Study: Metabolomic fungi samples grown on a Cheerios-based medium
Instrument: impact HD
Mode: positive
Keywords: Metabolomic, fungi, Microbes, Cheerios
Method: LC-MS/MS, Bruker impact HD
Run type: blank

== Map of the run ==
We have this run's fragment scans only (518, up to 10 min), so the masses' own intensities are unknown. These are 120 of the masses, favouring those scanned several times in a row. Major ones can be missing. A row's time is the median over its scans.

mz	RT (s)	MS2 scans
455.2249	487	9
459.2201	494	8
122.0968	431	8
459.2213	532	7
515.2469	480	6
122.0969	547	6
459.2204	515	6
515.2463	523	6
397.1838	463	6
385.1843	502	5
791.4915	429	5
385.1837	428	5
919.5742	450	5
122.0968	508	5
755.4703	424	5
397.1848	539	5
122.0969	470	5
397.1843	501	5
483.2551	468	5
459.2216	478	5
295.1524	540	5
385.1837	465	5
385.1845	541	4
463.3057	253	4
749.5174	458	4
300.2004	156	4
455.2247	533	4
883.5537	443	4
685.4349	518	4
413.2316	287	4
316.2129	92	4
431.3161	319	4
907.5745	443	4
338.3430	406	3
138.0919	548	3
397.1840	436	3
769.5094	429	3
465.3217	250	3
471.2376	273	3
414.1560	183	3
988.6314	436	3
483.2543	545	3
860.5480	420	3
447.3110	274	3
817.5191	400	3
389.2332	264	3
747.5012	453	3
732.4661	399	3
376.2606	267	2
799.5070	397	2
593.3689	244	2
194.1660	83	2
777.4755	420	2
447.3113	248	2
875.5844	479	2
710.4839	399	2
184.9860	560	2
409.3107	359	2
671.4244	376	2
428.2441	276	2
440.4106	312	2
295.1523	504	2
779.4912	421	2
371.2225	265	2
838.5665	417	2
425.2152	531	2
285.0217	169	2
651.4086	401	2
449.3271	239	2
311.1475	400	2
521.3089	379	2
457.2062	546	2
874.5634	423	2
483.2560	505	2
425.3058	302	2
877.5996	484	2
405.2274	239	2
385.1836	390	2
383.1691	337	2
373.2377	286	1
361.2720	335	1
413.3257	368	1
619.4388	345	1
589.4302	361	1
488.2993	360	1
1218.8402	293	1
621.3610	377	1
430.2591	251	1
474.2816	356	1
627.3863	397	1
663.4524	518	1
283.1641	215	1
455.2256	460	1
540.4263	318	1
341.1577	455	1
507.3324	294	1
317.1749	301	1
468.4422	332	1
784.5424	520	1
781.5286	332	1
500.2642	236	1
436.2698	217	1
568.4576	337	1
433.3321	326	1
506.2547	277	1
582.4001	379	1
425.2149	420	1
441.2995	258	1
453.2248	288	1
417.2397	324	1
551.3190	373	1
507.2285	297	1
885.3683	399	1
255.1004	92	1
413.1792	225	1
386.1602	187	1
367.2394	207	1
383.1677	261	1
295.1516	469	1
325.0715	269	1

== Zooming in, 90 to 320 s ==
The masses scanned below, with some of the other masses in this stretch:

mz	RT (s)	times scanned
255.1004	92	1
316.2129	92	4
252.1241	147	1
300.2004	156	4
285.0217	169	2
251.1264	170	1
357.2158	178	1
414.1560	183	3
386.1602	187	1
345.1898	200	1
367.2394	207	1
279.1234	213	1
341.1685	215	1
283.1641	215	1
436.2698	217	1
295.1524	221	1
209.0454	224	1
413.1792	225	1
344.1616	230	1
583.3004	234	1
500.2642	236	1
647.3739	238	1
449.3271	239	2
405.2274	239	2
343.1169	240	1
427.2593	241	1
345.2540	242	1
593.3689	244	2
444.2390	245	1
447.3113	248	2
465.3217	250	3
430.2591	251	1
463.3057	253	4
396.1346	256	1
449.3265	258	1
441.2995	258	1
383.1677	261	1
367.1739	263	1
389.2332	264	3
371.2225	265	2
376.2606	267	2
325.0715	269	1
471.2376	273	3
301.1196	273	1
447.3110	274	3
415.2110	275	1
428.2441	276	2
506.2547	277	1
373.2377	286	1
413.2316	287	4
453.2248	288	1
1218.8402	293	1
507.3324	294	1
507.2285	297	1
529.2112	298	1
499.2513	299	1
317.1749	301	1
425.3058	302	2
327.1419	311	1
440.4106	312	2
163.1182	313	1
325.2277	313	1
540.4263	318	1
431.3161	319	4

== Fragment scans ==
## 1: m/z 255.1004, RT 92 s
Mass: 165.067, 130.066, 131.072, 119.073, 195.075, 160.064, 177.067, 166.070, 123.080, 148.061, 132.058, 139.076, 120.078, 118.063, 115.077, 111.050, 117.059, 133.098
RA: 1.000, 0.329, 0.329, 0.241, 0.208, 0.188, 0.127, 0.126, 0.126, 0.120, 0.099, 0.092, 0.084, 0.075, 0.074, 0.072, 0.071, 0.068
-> By mass alone: 130.066 C9H8N+.

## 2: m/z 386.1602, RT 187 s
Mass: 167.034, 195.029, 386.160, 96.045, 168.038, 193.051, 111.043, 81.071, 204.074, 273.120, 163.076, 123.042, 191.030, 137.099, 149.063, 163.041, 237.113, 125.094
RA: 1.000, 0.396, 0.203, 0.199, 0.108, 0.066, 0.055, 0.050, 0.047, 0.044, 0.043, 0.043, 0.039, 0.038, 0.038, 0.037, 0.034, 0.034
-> Ion C21H24NO6+, likely [M+H]+ of C21H23NO6; structure open.

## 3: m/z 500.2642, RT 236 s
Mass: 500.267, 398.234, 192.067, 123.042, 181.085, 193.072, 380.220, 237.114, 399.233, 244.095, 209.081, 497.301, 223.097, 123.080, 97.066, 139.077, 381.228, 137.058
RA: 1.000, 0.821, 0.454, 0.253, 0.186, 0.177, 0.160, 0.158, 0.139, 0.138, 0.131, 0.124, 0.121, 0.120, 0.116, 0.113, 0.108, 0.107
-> Best ion formula, uncertain: C28H38NO7+.

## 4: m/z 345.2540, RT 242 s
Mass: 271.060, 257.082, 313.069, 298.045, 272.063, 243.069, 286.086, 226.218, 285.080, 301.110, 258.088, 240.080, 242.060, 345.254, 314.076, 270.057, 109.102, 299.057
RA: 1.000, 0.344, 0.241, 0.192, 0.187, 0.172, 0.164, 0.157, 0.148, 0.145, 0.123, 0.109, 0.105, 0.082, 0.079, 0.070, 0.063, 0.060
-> The ion is C21H33N2O2+. A better scan would help confirm this. Much of the strong signal is not assigned to this ion.

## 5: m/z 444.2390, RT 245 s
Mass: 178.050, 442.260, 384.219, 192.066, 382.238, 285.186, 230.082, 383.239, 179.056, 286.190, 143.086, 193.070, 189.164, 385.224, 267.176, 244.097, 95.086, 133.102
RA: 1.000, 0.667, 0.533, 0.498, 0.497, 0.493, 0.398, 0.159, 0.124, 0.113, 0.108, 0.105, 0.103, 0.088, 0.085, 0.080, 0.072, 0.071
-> Losses from the precursor: C2H4O2 to 384.219. [M+H]+ of C25H33NO6; a weak lead is Stachyin A, CC(=O)OC1CC2(C)C(CCC(C)C23Cc2c(O)cc4c(c2O3)CNC4=O)C(C)(C)C1O or something close to it. Likely class: Isoindoles and derivatives.
Possible structures for C25H33NO6 [M+H]+ (probability): Stachyin A, CC(=O)OC1CC2(C)C(CCC(C)C23Cc2c(O)cc4c(c2O3)CNC4=O)C(C)(C)C1O (0.06); Chartarlactam K, CC(=O)OC1C(O)CC2(C)C(CCC(C)C23Cc2c(O)cc4c(c2O3)CNC4=O)C1(C)C (0.04); something else (0.90)

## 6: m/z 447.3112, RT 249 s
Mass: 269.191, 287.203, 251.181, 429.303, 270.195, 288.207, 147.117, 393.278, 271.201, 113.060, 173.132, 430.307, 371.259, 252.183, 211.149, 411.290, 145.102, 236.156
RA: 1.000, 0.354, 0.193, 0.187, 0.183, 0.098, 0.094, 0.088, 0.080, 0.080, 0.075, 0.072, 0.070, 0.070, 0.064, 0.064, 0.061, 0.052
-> Losses from the precursor: H2O to 429.303. Ion C27H43O5+, likely [M+H]+ of C27H42O5; structure open.

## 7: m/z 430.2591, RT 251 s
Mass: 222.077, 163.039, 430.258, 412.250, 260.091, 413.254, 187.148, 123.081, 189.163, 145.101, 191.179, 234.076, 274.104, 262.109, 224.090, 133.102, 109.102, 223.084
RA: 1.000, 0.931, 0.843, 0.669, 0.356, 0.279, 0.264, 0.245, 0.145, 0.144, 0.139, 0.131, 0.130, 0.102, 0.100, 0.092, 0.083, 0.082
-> Losses from the precursor: H2O to 412.250. [M+H]+ of C25H35NO5; probably Stachybotramide, CC1CCC2C(C)(C)C(O)CCC2(C)C12Cc1c(O)cc3c(c1O2)CN(CCO)C3=O or a near isomer.
Possible structures for C25H35NO5 [M+H]+ (probability): Stachybotramide, CC1CCC2C(C)(C)C(O)CCC2(C)C12Cc1c(O)cc3c(c1O2)CN(CCO)C3=O (0.29); Chartarlactam H, CC1CCC2C(C)(C)C(O)CCC2(C)C12Cc1c(O)cc3c(c1O2)C(=O)N(CCO)C3 (0.04); something else (0.67)

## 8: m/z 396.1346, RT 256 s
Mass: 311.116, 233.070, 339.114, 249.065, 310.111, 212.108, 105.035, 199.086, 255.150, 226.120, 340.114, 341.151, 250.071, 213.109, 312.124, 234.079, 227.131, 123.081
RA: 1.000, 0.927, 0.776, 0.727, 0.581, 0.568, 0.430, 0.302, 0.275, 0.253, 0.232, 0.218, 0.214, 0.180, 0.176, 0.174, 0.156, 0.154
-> Likely CN1C(=O)c2ccccc2-n2c(nc3ccccc3c2=O)C12OC2c1ccccc1 (C24H17N3O3, [M+H]+).

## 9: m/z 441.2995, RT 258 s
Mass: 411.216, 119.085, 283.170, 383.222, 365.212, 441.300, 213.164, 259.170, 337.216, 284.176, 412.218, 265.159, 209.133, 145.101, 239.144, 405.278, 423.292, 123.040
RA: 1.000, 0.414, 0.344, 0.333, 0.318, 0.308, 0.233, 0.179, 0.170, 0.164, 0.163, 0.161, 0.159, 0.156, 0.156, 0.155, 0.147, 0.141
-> Losses from the precursor: 2 H2O to 405.278. Best ion formula, uncertain: C28H41O4+. The call may need more than this one scan.

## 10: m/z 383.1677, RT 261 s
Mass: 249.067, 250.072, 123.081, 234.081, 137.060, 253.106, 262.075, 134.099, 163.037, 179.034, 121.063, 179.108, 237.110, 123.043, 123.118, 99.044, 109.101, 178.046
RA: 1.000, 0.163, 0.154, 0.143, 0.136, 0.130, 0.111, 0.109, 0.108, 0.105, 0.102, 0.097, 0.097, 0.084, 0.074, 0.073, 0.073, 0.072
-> By mass alone: 123.118 C9H15+, 109.101 C8H13+.

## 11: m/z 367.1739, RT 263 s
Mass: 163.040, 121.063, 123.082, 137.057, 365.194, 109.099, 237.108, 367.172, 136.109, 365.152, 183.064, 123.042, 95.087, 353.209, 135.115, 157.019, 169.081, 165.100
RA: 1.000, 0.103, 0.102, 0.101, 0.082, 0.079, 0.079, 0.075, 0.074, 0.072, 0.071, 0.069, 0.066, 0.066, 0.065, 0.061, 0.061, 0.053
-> Best ion formula, uncertain: C17H28NaO7+. The call may need more than this one scan.

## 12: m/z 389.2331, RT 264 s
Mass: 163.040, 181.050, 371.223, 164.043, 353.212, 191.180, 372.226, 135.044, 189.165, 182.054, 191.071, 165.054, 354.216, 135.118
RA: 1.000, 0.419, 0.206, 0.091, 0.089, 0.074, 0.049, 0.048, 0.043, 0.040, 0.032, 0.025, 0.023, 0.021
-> Losses from the precursor: H2O to 371.223. Assigned product ions: 371.223 C23H31O4+, 353.212 C23H29O3+, 191.180 C14H23+, 181.050 C9H9O4+, 163.040 C9H7O3+, 135.044 C8H7O2+. [M+H]+ of C23H32O5; a weak lead is Mer-NF5003E, CC1CCC2C(C)(C)C(O)CCC2(C)C12Cc1c(O)cc(CO)c(C=O)c1O2 or something close to it.
Possible structures for C23H32O5 [M+H]+ (probability): Mer-NF5003E, CC1CCC2C(C)(C)C(O)CCC2(C)C12Cc1c(O)cc(CO)c(C=O)c1O2 (0.36); Myrothecisin D, CC1CCC2C(=CCC(O)C2(C)C)C1(C)Cc1c(O)cc(CO)c(C=O)c1O (0.19); CC1CCC2C(C)(C)C(O)CCC2(C)C12Cc1c(cc(CO)c(C=O)c1O)O2 (0.13); something else (0.32)

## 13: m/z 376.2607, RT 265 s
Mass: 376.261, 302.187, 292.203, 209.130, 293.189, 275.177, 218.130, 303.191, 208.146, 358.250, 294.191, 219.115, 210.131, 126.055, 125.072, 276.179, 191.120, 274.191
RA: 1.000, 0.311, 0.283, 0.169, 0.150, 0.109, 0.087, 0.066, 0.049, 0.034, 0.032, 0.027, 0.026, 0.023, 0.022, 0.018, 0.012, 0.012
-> Losses from the precursor: H2O to 358.250. Assigned product ions: 302.187 C17H24N3O2+, 293.189 C16H25N2O3+, 292.203 C16H26N3O2+, 209.130 C11H17N2O2+. Likely CC(C)(C)C(=O)Nc1cc(NC(=O)C(C)(C)C)cc(NC(=O)C(C)(C)C)c1 (C21H33N3O3, [M+H]+). Likely class: Benzene and substituted derivatives.
Possible structures for C21H33N3O3 [M+H]+ (probability): CC(C)(C)C(=O)Nc1cc(NC(=O)C(C)(C)C)cc(NC(=O)C(C)(C)C)c1 (0.71); something else (0.29)

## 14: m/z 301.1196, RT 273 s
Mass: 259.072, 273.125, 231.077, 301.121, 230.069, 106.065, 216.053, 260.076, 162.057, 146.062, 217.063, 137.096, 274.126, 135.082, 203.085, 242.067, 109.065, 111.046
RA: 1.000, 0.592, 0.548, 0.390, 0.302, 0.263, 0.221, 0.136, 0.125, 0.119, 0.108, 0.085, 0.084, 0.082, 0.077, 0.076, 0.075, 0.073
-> Losses from the precursor: CO to 273.125, C3H6 to 259.072. Fragment formulas: 273.125 C15H17N2O3+, 259.072 C13H11N2O4+, 231.077 C12H11N2O3+, 217.063 C11H9N2O3+, 137.096 C9H13O+, 106.065 C7H8N+. Best ion formula, uncertain: C16H17N2O4+.

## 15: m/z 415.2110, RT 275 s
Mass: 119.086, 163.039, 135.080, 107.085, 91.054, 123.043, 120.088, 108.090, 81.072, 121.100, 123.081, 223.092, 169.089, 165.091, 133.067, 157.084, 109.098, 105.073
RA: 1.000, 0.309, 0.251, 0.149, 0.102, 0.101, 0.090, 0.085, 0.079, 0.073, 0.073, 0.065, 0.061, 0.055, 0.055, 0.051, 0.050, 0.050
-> Best ion formula, uncertain: C24H31O6+.

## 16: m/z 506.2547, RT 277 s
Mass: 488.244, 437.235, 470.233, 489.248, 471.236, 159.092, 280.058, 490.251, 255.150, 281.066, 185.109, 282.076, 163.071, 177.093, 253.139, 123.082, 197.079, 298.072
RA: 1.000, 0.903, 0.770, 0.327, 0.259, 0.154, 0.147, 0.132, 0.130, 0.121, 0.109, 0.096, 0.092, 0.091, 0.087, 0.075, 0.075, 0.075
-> Losses from the precursor: H2O to 488.244, 2 H2O to 470.233. Best ion formula, uncertain: C30H36NO6+.

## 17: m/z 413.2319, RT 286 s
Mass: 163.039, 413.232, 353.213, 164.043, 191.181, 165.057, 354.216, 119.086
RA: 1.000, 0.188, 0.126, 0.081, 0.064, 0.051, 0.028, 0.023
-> Losses from the precursor: C2H4O2 to 353.213. Assigned ions: 353.213 C23H29O3+, 163.039 C9H7O3+. [M+H-H2O]+ of C25H34O6; a weak lead is Stachybotrysin B, CC(=O)OC1CCC2(C)C(CCC(C)C23Cc2c(O)cc(CO)c(C=O)c2O3)C1(C)C or something close to it.
Possible structures for C25H34O6 [M+H-H2O]+ (probability): Stachybotrysin B, CC(=O)OC1CCC2(C)C(CCC(C)C23Cc2c(O)cc(CO)c(C=O)c2O3)C1(C)C (0.06); Myrothecisin C, CC(=O)OC1CC=C2C(CCC(C)C2(C)Cc2c(O)cc(CO)c(C=O)c2O)C1(C)C (0.05); something else (0.89)

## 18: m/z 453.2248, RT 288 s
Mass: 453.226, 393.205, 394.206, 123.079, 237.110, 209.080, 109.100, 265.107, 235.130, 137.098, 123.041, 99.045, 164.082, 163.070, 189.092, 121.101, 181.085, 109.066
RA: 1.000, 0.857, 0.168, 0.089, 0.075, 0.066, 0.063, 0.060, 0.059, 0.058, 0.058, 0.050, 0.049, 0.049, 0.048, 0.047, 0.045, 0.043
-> Losses from the precursor: C2H4O2 to 393.205. Best ion formula, uncertain: C25H34NaO6+.

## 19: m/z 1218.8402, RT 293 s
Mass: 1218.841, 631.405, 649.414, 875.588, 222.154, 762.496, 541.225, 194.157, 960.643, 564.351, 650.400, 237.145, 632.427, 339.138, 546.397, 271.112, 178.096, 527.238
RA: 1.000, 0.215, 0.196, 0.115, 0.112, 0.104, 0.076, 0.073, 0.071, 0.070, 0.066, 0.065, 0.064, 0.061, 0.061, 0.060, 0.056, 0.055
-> Best ion formula, uncertain: C62H112N11O13+.

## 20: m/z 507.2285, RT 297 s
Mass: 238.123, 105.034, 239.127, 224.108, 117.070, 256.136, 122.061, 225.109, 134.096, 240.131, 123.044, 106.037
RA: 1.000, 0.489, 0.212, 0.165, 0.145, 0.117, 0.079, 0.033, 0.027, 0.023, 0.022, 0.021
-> Asperphenamate, C32H30N2O4, [M+H]+, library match (level 2). SMILES c1cccc(C(=O)NC(COC(=O)C(Cc2ccccc2)NC(=O)c2ccccc2)Cc2ccccc2)c1

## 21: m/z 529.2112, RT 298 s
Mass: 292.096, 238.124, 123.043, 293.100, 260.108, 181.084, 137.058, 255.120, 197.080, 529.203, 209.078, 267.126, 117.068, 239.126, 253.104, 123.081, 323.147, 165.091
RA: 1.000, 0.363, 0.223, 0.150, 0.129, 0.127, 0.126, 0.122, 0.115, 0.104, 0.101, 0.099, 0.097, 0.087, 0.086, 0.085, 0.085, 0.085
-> Appears at about the same time as scan 20, and together they fit one molecule, C32H30N2O4, as [M+H]+ there and [M+Na]+ here. Likely Asperphenamate, O=C(NC(COC(=O)C(Cc1ccccc1)NC(=O)c1ccccc1)Cc1ccccc1)c1ccccc1 (C32H30N2O4, [M+Na]+).
Possible structures for C32H30N2O4 [M+Na]+ (probability): Asperphenamate, O=C(NC(COC(=O)C(Cc1ccccc1)NC(=O)c1ccccc1)Cc1ccccc1)c1ccccc1 (0.85); something else (0.15)

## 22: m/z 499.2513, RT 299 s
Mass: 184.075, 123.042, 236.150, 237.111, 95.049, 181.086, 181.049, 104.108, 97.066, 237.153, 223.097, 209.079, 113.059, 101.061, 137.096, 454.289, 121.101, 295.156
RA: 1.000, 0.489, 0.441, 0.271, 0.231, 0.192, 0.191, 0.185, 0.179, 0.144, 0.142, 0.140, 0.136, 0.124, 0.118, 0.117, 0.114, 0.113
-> By mass alone: 121.101 C9H13+, 104.108 C5H14NO+, 97.066 C6H9O+.

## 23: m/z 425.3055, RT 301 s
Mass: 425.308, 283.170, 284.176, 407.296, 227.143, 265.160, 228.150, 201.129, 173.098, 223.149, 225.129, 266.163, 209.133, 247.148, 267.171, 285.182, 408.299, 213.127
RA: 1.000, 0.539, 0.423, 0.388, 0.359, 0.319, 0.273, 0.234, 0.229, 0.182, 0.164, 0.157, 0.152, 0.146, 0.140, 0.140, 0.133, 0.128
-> Losses from the precursor: H2O to 407.296. Fragment formulas: 407.296 C28H39O2+, 283.170 C19H23O2+, 265.160 C19H21O+, 227.143 C16H19O+, 201.129 C14H17O+, 173.098 C12H13O+. The ion is C28H41O3+.

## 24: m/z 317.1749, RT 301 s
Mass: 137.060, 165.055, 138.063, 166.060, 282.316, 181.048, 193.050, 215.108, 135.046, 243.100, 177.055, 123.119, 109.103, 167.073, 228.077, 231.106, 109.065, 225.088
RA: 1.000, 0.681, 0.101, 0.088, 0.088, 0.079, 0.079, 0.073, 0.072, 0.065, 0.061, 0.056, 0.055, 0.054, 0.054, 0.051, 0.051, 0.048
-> Not annotated.

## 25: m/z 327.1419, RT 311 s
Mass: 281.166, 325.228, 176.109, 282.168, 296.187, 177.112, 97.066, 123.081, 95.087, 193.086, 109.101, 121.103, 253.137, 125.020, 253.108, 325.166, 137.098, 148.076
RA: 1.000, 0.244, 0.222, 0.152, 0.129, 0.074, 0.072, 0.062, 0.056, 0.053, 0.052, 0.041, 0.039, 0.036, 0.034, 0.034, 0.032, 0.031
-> By mass alone: 109.101 C8H13+, 97.066 C6H9O+, 95.087 C7H11+.

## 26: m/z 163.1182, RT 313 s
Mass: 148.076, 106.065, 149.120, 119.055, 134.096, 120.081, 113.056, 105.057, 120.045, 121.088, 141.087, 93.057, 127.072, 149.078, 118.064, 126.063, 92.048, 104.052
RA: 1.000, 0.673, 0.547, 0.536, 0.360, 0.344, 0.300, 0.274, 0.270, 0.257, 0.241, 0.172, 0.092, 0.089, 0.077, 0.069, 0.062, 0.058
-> Unassigned.

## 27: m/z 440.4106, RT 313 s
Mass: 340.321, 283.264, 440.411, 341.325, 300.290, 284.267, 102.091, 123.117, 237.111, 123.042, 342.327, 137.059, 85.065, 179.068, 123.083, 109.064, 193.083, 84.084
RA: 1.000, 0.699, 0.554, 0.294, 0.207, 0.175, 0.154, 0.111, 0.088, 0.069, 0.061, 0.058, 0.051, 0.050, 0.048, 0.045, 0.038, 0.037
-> Best ion formula, uncertain: C27H54NO3+. A better scan would help confirm this.

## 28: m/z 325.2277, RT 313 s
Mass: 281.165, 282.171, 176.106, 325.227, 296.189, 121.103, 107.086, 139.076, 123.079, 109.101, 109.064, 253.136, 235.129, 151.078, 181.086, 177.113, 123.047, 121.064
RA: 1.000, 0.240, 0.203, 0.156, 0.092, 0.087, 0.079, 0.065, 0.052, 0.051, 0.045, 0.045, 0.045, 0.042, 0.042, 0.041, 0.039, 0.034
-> Best ion formula, uncertain: C21H29N2O+. A better scan would help confirm this.

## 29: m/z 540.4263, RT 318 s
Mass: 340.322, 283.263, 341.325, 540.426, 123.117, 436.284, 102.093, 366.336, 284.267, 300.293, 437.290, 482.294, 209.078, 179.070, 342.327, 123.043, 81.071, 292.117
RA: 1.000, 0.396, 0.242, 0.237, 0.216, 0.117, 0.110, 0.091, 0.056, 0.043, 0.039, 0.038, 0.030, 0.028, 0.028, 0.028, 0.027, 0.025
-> Ion C31H58NO6+, likely [M+H]+ of C31H57NO6; structure open. Likely class: Fatty Acyls.
Possible structures for C31H57NO6 [M+H]+ (probability): CCCCCCCCCCCCCCCC(=O)OCCN1C(C)(C)CC(OC(=O)CCC(=O)O)CC1(C)C (in silico) (0.23); something else (0.77)

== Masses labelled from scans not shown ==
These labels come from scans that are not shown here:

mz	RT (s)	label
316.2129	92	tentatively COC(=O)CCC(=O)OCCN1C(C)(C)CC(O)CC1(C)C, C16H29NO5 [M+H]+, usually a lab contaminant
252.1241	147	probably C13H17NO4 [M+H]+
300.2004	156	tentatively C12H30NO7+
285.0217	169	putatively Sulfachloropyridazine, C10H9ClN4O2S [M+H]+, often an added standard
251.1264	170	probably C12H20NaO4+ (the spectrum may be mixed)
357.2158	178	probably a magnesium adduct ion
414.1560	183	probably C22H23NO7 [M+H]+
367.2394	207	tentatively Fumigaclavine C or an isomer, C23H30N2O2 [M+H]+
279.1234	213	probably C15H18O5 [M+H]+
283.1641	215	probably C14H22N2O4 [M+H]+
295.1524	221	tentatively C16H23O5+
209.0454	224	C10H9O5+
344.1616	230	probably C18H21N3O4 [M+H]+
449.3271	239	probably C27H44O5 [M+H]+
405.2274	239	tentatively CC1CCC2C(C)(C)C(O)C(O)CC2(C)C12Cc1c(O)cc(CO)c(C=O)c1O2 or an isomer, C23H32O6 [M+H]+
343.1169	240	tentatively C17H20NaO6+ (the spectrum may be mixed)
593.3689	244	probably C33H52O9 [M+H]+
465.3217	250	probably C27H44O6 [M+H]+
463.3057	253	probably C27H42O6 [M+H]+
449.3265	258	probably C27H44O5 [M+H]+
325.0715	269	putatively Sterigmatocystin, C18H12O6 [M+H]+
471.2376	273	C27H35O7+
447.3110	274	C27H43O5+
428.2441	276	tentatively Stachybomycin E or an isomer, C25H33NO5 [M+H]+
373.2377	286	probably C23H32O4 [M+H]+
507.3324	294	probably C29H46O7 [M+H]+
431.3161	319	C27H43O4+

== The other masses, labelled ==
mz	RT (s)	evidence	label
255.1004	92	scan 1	unknown
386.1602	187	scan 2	probably C21H23NO6 [M+H]+
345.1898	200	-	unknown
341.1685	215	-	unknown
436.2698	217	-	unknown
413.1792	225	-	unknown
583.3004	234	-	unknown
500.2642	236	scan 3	tentatively C28H38NO7+
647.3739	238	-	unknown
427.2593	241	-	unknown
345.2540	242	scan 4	probably C21H33N2O2+ (the spectrum may be mixed)
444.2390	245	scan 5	tentatively Stachyin A or an isomer, C25H33NO6 [M+H]+
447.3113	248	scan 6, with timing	probably [M+H-H2O]+ of the molecule that gives 465.3217 (C27H44O6)
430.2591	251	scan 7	likely Stachybotramide or an isomer, C25H35NO5 [M+H]+
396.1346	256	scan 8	likely CN1C(=O)c2ccccc2-n2c(nc3ccccc3c2=O)C12OC2c1ccccc1, C24H17N3O3 [M+H]+
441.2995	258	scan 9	tentatively C28H41O4+
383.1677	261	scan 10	unknown
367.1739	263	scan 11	tentatively C17H28NaO7+
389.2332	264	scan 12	tentatively Mer-NF5003E or an isomer, C23H32O5 [M+H]+
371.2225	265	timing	probably [M+H-H2O]+ of the molecule that gives 389.2332 (tentatively Mer-NF5003E or an isomer)
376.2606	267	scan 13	likely CC(C)(C)C(=O)Nc1cc(NC(=O)C(C)(C)C)cc(NC(=O)C(C)(C)C)c1, C21H33N3O3 [M+H]+, usually a lab contaminant
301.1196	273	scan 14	tentatively C16H17N2O4+
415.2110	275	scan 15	tentatively C24H31O6+
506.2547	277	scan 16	tentatively C30H36NO6+
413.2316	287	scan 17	tentatively Stachybotrysin B or an isomer, C25H34O6 [M+H-H2O]+
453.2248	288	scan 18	tentatively C25H34NaO6+
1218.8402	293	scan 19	tentatively C62H112N11O13+
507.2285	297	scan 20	putatively Asperphenamate, C32H30N2O4 [M+H]+
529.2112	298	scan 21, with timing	probably [M+Na]+ of the molecule that gives 507.2285 (putatively Asperphenamate)
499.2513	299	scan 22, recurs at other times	unknown (perhaps background, or a peak's tail)
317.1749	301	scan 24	unknown
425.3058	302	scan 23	probably C28H41O3+
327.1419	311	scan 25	unknown
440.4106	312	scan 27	tentatively C27H54NO3+
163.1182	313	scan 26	unknown
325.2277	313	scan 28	tentatively C21H29N2O+
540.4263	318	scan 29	probably C31H57NO6 [M+H]+

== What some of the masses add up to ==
- At 250 s, 2 masses probably come from one molecule, C27H44O6: 465.3217 [M+H]+ and 447.3113 [M+H-H2O]+.
- At 264 s, 2 masses probably come from one molecule, tentatively Mer-NF5003E or an isomer (C23H32O5): 389.2332 [M+H]+ and 371.2225 [M+H-H2O]+.
- At 297 s, 2 masses probably come from one molecule, putatively Asperphenamate (C32H30N2O4): 507.2285 [M+H]+ and 529.2112 [M+Na]+.